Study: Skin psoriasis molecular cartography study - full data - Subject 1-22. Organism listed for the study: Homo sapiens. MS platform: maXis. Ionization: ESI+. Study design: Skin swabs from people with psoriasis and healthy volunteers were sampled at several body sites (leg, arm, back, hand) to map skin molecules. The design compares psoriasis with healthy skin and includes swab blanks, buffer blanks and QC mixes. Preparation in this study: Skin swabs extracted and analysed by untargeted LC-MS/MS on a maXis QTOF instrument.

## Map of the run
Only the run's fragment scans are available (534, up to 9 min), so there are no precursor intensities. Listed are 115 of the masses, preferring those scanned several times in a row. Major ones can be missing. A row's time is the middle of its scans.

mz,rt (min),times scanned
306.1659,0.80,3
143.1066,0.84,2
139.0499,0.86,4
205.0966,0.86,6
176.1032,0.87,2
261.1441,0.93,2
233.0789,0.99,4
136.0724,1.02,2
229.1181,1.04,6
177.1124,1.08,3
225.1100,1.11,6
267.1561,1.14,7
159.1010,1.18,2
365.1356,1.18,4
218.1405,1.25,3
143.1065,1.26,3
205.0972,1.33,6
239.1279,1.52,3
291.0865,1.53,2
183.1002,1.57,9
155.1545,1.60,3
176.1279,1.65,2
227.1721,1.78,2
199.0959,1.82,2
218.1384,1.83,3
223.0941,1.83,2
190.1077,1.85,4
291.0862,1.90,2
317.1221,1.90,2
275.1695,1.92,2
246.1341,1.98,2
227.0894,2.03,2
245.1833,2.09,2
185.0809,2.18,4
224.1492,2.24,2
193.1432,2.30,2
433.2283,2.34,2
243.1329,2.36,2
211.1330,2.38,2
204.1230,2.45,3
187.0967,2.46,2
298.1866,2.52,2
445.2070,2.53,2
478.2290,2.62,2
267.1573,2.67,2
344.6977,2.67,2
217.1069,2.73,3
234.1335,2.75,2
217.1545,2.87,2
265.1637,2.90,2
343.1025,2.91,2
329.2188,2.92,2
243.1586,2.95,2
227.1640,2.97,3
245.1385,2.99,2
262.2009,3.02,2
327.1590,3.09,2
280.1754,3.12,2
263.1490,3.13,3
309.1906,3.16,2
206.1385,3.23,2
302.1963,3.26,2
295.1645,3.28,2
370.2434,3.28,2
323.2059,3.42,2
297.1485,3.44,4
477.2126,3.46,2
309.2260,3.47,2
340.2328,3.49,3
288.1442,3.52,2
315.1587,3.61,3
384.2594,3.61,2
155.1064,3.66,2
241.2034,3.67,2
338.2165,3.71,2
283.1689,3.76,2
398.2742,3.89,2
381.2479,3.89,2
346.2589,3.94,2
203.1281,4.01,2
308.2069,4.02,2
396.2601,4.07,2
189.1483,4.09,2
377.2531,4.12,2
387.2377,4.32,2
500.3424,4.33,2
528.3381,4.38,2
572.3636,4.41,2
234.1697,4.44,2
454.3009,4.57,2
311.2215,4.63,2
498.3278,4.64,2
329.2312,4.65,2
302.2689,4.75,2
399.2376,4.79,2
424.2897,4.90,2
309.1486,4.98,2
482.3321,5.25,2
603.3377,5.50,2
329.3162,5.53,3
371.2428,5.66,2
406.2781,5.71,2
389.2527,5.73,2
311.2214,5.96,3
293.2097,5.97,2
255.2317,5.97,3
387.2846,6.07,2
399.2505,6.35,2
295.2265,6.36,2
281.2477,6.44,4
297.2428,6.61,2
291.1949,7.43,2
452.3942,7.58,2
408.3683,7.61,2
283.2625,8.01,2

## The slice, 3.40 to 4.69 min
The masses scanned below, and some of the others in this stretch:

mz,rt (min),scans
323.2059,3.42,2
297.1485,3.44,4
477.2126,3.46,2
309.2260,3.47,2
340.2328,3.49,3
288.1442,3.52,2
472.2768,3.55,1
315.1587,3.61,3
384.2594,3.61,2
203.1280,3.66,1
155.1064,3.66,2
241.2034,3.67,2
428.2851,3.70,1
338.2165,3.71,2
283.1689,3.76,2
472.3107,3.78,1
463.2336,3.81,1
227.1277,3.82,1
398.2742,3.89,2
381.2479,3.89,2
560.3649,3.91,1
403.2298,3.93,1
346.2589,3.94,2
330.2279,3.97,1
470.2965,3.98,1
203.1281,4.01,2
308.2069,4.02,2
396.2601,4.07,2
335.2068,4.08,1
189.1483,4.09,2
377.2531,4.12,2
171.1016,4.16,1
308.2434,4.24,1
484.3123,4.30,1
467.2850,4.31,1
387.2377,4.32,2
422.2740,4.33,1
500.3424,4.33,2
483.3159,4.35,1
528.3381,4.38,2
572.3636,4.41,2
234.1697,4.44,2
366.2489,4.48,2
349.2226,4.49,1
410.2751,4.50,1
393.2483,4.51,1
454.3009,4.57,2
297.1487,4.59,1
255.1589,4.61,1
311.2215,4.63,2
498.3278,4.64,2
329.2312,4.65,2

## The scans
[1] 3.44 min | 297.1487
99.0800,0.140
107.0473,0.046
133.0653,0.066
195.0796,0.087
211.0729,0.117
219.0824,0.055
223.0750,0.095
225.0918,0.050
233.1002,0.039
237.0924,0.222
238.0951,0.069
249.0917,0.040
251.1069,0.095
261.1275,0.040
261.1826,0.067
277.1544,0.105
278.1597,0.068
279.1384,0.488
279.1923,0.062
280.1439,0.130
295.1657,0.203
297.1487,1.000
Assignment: C19H21O3+; most likely C19H20O3 as [M+H]+. No structure assigned.
Peak formulas, by exact mass: 297.1487 C19H21O3+ (precursor); 279.1384 C19H19O2+ (loss of H2O); 261.1275 C19H17O+ (loss of 2 H2O); 251.1069 C17H15O2+ (loss of C2H6O); 249.0917 C17H13O2+; 237.0924 C16H13O2+ (loss of C3H8O); 225.0918 C15H13O2+ (loss of C4H8O); 223.0750 C15H11O2+ (loss of C4H10O); 195.0796 C14H11O+ (loss of C5H10O2); 133.0653 C9H9O+ (loss of C10H12O2); 99.0800 C6H11O+ (loss of C13H10O2)

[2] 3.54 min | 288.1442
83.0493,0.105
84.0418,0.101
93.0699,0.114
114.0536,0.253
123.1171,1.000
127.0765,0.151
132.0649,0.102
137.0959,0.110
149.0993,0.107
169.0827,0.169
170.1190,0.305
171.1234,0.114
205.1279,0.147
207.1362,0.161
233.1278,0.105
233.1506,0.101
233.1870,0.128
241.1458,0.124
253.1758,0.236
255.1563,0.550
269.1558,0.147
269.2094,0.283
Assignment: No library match. No formula scored well. By mass alone: 132.0649 C5H10NO3+, 123.1171 C9H15+, 93.0699 C7H9+.

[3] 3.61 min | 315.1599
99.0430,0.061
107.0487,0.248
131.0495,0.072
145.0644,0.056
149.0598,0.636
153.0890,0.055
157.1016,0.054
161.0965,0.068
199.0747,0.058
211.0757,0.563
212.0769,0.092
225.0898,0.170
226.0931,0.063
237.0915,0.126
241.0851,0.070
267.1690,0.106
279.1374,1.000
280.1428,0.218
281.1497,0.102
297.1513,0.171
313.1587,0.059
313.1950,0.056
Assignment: C19H23O4+; most likely C19H22O4 as [M+H]+. No structure assigned.
Peak formulas, by exact mass: 279.1374 C19H19O2+ (loss of 2 H2O); 241.0851 C15H13O3+ (loss of C4H10O); 237.0915 C16H13O2+; 225.0898 C15H13O2+ (loss of C4H10O2); 211.0757 C14H11O2+ (loss of C5H12O2); 199.0747 C13H11O2+ (loss of C6H12O2); 161.0965 C11H13O+ (loss of C8H10O3); 157.1016 C12H13+ (loss of C7H10O4); 149.0598 C9H9O2+ (loss of C10H14O2); 145.0644 C10H9O+ (loss of C9H14O3); 131.0495 C9H7O+ (loss of C10H16O3); 107.0487 C7H7O+; 99.0430 C5H7O2+

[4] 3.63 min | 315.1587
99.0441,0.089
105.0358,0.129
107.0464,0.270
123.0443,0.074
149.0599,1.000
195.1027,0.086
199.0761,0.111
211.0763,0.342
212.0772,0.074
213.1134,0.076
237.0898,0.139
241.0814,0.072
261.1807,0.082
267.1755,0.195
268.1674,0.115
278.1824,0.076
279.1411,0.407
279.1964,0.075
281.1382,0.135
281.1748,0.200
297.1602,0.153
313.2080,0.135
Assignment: C19H23O4+; most likely C19H22O4 as [M+H]+. No structure assigned.

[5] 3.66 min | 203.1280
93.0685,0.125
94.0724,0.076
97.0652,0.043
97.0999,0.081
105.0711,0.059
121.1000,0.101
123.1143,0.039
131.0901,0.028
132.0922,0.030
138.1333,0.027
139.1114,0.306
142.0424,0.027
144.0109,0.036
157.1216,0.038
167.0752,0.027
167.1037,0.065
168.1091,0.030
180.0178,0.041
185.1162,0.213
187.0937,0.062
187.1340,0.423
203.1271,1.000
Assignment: C10H19O4+; most likely C10H18O4 as [M+H]+. No structure assigned.
Possible structures for C10H18O4 [M+H]+ (probability): 0.26 Sebacic acid, O=C(O)CCCCCCCCC(=O)O; 0.74 not listed
Peak formulas, by exact mass: 203.1271 C10H19O4+ (precursor); 185.1162 C10H17O3+ (loss of H2O); 157.1216 C9H17O2+ (loss of CH2O2); 139.1114 C9H15O+ (loss of CH2O2 + H2O); 121.1000 C9H13+; 97.0999 C7H13+ (loss of C3H6O4); 97.0652 C6H9O+ (loss of C4H10O3); 93.0685 C7H9+

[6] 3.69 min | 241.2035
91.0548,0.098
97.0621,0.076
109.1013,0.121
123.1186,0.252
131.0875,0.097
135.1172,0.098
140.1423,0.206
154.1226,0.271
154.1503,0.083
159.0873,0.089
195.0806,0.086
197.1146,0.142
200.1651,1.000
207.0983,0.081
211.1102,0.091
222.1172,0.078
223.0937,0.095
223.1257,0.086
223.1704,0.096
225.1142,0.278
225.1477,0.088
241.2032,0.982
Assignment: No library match. No formula scored well.

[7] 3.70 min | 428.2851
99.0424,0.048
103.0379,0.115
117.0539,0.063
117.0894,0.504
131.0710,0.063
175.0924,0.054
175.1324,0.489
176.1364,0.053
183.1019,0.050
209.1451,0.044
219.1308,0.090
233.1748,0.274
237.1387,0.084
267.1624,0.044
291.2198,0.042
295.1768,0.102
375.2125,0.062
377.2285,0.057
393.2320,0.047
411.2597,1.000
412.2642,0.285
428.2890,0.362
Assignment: C19H42NO9+; most likely C19H38O9 as [M+NH4]+. No structure assigned.
Peak formulas, by exact mass: 428.2890 C19H42NO9+ (precursor); 411.2597 C19H39O9+ (loss of NH3); 233.1748 C12H25O4+ (loss of C7H17NO5); 183.1019 C10H15O3+; 175.1324 C9H19O3+; 131.0710 C6H11O3+; 117.0539 C5H9O3+; 103.0379 C4H7O3+

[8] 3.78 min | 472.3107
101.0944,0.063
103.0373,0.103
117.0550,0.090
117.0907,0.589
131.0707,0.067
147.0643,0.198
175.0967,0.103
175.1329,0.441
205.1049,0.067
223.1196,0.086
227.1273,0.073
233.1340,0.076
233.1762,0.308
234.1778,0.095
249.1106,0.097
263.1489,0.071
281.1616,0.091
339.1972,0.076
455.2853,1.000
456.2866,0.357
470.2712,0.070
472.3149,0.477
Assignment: C21H46NO10+; most likely C21H42O10 as [M+NH4]+. No structure assigned.
Peak formulas, by exact mass: 472.3149 C21H46NO10+ (precursor); 455.2853 C21H43O10+ (loss of NH3); 249.1106 C14H17O4+; 233.1762 C12H25O4+; 233.1340 C18H17+; 227.1273 C12H19O4+; 175.1329 C9H19O3+; 175.0967 C8H15O4+; 147.0643 C6H11O4+; 131.0707 C6H11O3+; 117.0907 C6H13O2+; 117.0550 C5H9O3+

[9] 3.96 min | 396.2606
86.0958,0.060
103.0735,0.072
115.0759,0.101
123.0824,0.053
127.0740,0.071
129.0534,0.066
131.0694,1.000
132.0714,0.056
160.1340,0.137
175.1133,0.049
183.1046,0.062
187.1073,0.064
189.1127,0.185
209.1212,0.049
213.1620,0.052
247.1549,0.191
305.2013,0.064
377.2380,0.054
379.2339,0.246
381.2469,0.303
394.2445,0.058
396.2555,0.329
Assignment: C18H38NO8+; most likely C18H34O8 as [M+NH4]+. No structure assigned. This scan alone may not settle the call.
Peak formulas, by exact mass: 396.2555 C18H38NO8+ (precursor); 379.2339 C18H35O8+ (loss of NH3); 247.1549 C12H23O5+ (loss of C6H15NO3); 213.1620 C16H21+; 189.1127 C9H17O4+; 160.1340 C8H18NO2+; 131.0694 C6H11O3+; 129.0534 C6H9O3+; 127.0740 C7H11O2+; 115.0759 C6H11O2+

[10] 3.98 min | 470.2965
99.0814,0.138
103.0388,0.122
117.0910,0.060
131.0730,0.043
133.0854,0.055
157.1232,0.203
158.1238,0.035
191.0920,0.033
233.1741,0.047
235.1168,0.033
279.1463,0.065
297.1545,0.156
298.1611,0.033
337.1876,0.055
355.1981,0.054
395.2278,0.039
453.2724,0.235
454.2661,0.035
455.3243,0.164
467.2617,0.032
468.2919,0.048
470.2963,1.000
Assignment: Ion formula C21H44NO10+; adduct and structure open.
Peak formulas, by exact mass: 470.2963 C21H44NO10+ (precursor); 454.2661 C20H40NO10+ (loss of CH4); 453.2724 C21H41O10+ (loss of NH3); 395.2278 C18H35O9+ (loss of C3H9NO); 297.1545 C12H25O8+ (loss of C9H19NO2); 235.1168 C10H19O6+; 233.1741 C12H25O4+; 191.0920 C8H15O5+; 157.1232 C9H17O2+; 133.0854 C6H13O3+; 117.0910 C6H13O2+; 103.0388 C4H7O3+; 99.0814 C6H11O+

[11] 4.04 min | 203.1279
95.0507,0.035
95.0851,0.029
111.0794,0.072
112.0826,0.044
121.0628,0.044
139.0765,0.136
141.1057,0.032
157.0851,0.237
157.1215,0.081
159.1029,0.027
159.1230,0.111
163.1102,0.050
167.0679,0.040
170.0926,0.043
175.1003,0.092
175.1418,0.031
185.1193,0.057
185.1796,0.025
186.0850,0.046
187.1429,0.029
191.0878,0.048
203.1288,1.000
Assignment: Ion formula C10H19O4+; adduct and structure open.

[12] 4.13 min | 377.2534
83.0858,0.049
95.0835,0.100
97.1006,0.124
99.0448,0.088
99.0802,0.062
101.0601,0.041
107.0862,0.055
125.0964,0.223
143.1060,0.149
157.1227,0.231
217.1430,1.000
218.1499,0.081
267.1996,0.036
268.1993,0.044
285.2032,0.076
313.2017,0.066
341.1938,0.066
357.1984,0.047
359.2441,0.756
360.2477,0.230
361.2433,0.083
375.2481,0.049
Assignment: Best ion formula, uncertain: C19H37O7+.
Peak formulas, by exact mass: 359.2441 C19H35O6+ (loss of H2O); 313.2017 C17H29O5+; 217.1430 C11H21O4+ (loss of C8H16O3); 157.1227 C9H17O2+; 143.1060 C8H15O2+; 125.0964 C8H13O+; 107.0862 C8H11+; 101.0601 C5H9O2+; 99.0802 C6H11O+; 99.0448 C5H7O2+; 97.1006 C7H13+; 83.0858 C6H11+

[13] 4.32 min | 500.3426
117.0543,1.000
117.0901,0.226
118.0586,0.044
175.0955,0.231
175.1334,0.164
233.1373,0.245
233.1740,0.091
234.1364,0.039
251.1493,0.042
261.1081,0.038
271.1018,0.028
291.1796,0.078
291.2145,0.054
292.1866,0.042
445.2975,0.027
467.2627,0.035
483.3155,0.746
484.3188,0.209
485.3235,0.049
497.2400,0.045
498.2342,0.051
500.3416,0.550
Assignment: Best ion formula, uncertain: C23H50NO10+. This ion alone may not settle the call.
Peak formulas, by exact mass: 500.3416 C23H50NO10+ (precursor); 483.3155 C23H47O10+ (loss of NH3); 291.2145 C15H31O5+; 251.1493 C11H23O6+; 233.1740 C12H25O4+; 233.1373 C11H21O5+; 175.1334 C9H19O3+; 175.0955 C8H15O4+; 117.0901 C6H13O2+; 117.0543 C5H9O3+

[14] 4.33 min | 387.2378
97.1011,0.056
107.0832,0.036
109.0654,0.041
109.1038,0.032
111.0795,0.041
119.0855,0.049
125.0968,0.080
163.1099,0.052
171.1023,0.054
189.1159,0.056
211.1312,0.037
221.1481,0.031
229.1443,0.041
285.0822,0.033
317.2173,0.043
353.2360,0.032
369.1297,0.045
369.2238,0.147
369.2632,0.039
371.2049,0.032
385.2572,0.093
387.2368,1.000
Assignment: Best ion formula, uncertain: C20H35O7+.

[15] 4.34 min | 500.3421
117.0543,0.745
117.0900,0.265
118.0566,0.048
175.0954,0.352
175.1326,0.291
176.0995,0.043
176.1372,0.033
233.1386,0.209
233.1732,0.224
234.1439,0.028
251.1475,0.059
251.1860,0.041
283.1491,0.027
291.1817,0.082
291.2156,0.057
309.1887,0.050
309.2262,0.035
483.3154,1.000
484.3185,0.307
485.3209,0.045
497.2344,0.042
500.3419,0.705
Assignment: Ion formula C23H50NO10+; adduct and structure open. This ion alone may not settle the call.
Peak formulas, by exact mass: 500.3419 C23H50NO10+ (precursor); 483.3154 C23H47O10+ (loss of NH3); 309.1887 C14H29O7+ (loss of C9H21NO3); 291.2156 C15H31O5+; 251.1860 C12H27O5+; 251.1475 C11H23O6+; 233.1732 C12H25O4+; 233.1386 C11H21O5+; 175.1326 C9H19O3+; 175.0954 C8H15O4+; 117.0900 C6H13O2+; 117.0543 C5H9O3+

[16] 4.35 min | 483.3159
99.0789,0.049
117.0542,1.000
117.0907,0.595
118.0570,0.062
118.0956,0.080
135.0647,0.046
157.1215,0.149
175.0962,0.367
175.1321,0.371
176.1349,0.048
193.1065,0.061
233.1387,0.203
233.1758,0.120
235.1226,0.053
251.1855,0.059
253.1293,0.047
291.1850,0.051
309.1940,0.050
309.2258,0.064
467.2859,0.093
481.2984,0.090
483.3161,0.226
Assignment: C23H47O10+; most likely C23H46O10 as [M+H]+. No structure assigned.
Possible structures for C23H46O10 [M+H]+ (probability): 0.06 CC(O)COC(C)COC(C)COC(C)COC(C)COC(C)COC(C)COCC(=O)O (in silico); 0.04 CC(CO)OCC(C)OCC(C)OCC(C)OCC(C)OCC(C)OCC(C)OCC(=O)O (in silico); 0.90 not listed
Peak formulas, by exact mass: 483.3161 C23H47O10+ (precursor); 467.2859 C22H43O10+ (loss of CH4); 309.2258 C15H33O6+ (loss of C8H14O4); 253.1293 C10H21O7+; 251.1855 C12H27O5+; 233.1758 C12H25O4+; 233.1387 C11H21O5+; 193.1065 C8H17O5+; 175.1321 C9H19O3+; 175.0962 C8H15O4+; 157.1215 C9H17O2+; 135.0647 C5H11O4+; 117.0907 C6H13O2+; 117.0542 C5H9O3+

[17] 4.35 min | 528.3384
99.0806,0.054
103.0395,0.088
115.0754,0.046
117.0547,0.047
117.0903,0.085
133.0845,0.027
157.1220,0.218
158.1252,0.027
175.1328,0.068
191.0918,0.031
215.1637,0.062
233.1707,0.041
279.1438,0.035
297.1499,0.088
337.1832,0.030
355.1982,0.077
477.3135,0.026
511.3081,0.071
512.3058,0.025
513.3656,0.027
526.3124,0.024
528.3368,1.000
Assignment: C24H50NO11+; most likely C24H46O11 as [M+NH4]+. No structure assigned.
Peak formulas, by exact mass: 528.3368 C24H50NO11+ (precursor); 512.3058 C23H46NO11+ (loss of CH4); 511.3081 C24H47O11+ (loss of NH3); 355.1982 C15H31O9+ (loss of C9H19NO2); 337.1832 C15H29O8+ (loss of C9H21NO3); 279.1438 C12H23O7+; 215.1637 C12H23O3+; 191.0918 C8H15O5+; 175.1328 C9H19O3+; 157.1220 C9H17O2+; 133.0845 C6H13O3+; 117.0903 C6H13O2+; 117.0547 C5H9O3+; 115.0754 C6H11O2+; 103.0395 C4H7O3+; 99.0806 C6H11O+

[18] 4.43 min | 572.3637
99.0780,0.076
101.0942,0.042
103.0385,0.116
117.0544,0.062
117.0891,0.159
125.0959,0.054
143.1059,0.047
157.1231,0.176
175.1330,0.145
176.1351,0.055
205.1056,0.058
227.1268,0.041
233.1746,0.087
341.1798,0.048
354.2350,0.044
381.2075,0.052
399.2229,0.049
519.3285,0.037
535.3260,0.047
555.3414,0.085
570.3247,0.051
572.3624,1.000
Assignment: Best ion formula, uncertain: C26H54NO12+. This ion alone may not settle the call.
Peak formulas, by exact mass: 572.3624 C26H54NO12+ (precursor); 399.2229 C17H35O10+ (loss of C9H19NO2); 341.1798 C14H29O9+; 233.1746 C12H25O4+; 227.1268 C12H19O4+; 205.1056 C9H17O5+; 175.1330 C9H19O3+; 157.1231 C9H17O2+; 143.1059 C8H15O2+; 125.0959 C8H13O+; 117.0544 C5H9O3+; 103.0385 C4H7O3+

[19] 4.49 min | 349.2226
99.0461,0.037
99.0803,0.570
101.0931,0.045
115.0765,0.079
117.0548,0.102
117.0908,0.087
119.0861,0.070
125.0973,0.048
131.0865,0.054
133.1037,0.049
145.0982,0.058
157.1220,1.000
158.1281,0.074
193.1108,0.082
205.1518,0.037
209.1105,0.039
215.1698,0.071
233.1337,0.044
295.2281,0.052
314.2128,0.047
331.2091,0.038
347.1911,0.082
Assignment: Ion formula C17H33O7+; adduct and structure open. This ion alone may not settle the call.
Peak formulas, by exact mass: 157.1220 C9H17O2+ (loss of C8H16O5); 131.0865 C10H11+; 119.0861 C9H11+; 117.0908 C6H13O2+; 117.0548 C5H9O3+; 99.0803 C6H11O+

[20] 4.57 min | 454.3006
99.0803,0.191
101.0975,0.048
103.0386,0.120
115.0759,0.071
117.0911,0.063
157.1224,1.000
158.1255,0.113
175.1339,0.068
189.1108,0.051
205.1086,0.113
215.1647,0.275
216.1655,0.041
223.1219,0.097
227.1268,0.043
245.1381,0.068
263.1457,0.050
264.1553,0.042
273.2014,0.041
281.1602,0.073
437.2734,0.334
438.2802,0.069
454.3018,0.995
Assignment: C21H44NO9+; most likely C21H40O9 as [M+NH4]+. No structure assigned.
Peak formulas, by exact mass: 454.3018 C21H44NO9+ (precursor); 437.2734 C21H41O9+ (loss of NH3); 281.1602 C12H25O7+ (loss of C9H19NO2); 245.1381 C12H21O5+; 227.1268 C12H19O4+; 215.1647 C12H23O3+; 205.1086 C12H15NO2+•; 189.1108 C9H17O4+; 175.1339 C9H19O3+; 157.1224 C9H17O2+; 117.0911 C6H13O2+; 115.0759 C6H11O2+; 103.0386 C4H7O3+; 99.0803 C6H11O+

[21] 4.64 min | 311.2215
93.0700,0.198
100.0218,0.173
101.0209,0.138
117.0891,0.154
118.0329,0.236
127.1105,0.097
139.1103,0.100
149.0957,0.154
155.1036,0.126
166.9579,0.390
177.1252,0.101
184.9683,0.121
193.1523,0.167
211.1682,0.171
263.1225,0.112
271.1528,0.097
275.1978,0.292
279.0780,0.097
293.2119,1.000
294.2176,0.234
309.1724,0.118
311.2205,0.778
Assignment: C18H31O4+; most likely C18H30O4 as [M+H]+. No structure assigned.

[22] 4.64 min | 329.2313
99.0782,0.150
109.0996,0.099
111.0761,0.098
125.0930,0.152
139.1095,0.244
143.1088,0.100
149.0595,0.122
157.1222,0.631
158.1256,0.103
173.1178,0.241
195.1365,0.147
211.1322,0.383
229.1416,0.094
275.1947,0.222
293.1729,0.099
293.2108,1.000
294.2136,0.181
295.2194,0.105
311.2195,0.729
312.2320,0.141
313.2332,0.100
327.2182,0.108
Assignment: C18H33O5+; most likely C18H32O5 as [M+H]+. No structure assigned.
Peak formulas, by exact mass: 311.2195 C18H31O4+ (loss of H2O); 293.2108 C18H29O3+ (loss of 2 H2O); 229.1416 C12H21O4+ (loss of C6H12O); 211.1322 C12H19O3+ (loss of C6H14O2); 195.1365 C12H19O2+ (loss of C6H14O3); 173.1178 C9H17O3+ (loss of C9H16O2); 157.1222 C9H17O2+ (loss of C9H16O3); 149.0595 C9H9O2+

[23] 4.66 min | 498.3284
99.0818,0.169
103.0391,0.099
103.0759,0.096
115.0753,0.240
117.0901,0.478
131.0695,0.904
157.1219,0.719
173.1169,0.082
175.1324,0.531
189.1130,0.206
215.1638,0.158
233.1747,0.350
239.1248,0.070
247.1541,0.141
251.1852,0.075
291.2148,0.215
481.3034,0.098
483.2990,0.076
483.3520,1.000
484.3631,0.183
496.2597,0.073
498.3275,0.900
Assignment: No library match. No formula scored well. By mass alone: 103.0759 C5H11O2+, 103.0391 C4H7O3+.

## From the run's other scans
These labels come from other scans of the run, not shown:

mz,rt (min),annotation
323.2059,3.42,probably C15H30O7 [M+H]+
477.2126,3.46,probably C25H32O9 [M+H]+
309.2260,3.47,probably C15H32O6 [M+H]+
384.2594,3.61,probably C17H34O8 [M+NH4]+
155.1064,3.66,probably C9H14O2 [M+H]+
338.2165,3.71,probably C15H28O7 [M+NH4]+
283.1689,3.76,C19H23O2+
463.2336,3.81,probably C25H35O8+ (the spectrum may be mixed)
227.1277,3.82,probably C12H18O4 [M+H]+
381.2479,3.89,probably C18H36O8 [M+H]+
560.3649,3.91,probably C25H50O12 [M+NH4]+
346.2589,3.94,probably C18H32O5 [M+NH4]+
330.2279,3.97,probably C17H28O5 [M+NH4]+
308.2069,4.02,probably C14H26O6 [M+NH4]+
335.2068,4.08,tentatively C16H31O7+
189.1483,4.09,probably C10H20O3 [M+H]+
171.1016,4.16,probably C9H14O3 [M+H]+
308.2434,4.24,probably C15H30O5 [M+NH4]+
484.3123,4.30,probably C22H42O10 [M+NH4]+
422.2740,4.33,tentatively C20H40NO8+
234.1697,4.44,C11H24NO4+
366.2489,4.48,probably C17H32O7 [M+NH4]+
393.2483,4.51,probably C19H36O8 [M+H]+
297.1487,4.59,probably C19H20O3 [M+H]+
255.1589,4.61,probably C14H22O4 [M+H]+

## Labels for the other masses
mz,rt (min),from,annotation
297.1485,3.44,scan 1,probably C19H20O3 [M+H]+
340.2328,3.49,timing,probably [M+NH4]+ of the molecule that gives 323.2059 (C15H30O7)
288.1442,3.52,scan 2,no label
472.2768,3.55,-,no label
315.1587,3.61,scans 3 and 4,probably C19H22O4 [M+H]+
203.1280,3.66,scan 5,probably C10H18O4 [M+H]+
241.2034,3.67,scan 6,no label
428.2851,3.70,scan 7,probably C19H38O9 [M+NH4]+
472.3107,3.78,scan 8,probably C21H42O10 [M+NH4]+
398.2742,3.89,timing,probably [M+NH4]+ of the molecule that gives 381.2479 (C18H36O8)
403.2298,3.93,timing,probably [M+Na]+ of the molecule that gives 381.2479 (C18H36O8)
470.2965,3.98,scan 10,C21H44NO10+
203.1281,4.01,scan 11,probably C10H19O4+
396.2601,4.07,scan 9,probably C18H34O8 [M+NH4]+
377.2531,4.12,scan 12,tentatively C19H37O7+
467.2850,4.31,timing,probably [M+H]+ of the molecule that gives 484.3123 (C22H42O10)
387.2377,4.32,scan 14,tentatively C20H35O7+
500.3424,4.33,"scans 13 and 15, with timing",probably [M+NH4]+ of the molecule that gives 483.3159 (C23H46O10)
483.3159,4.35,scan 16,probably C23H46O10 [M+H]+
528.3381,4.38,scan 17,probably C24H46O11 [M+NH4]+
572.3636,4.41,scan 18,tentatively C26H54NO12+
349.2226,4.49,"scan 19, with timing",probably [M+H]+ of the molecule that gives 366.2489 (C17H32O7)
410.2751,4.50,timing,probably [M+NH4]+ of the molecule that gives 393.2483 (C19H36O8)
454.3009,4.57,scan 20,probably C21H40O9 [M+NH4]+
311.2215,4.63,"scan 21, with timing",probably [M+H-H2O]+ of the molecule that gives 329.2312 (C18H32O5)
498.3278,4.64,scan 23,no label
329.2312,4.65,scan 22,probably C18H32O5 [M+H]+

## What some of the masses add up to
- At 3.42 min, 2 masses probably come from one molecule, C15H30O7: 323.2059 [M+H]+ and 340.2328 [M+NH4]+.
- At 3.89 min, 3 masses probably come from one molecule, C18H36O8: 381.2479 [M+H]+, 403.2298 [M+Na]+ and 398.2742 [M+NH4]+.
- At 4.30 min, 2 masses probably come from one molecule, C22H42O10: 484.3123 [M+NH4]+ and 467.2850 [M+H]+.
- At 4.35 min, 2 masses probably come from one molecule, C23H46O10: 483.3159 [M+H]+ and 500.3424 [M+NH4]+.
- At 4.48 min, 2 masses probably come from one molecule, C17H32O7: 366.2489 [M+NH4]+ and 349.2226 [M+H]+.
- At 4.51 min, 2 masses probably come from one molecule, C19H36O8: 393.2483 [M+H]+ and 410.2751 [M+NH4]+.
- At 4.65 min, 2 masses probably come from one molecule, C18H32O5: 329.2312 [M+H]+ and 311.2215 [M+H-H2O]+.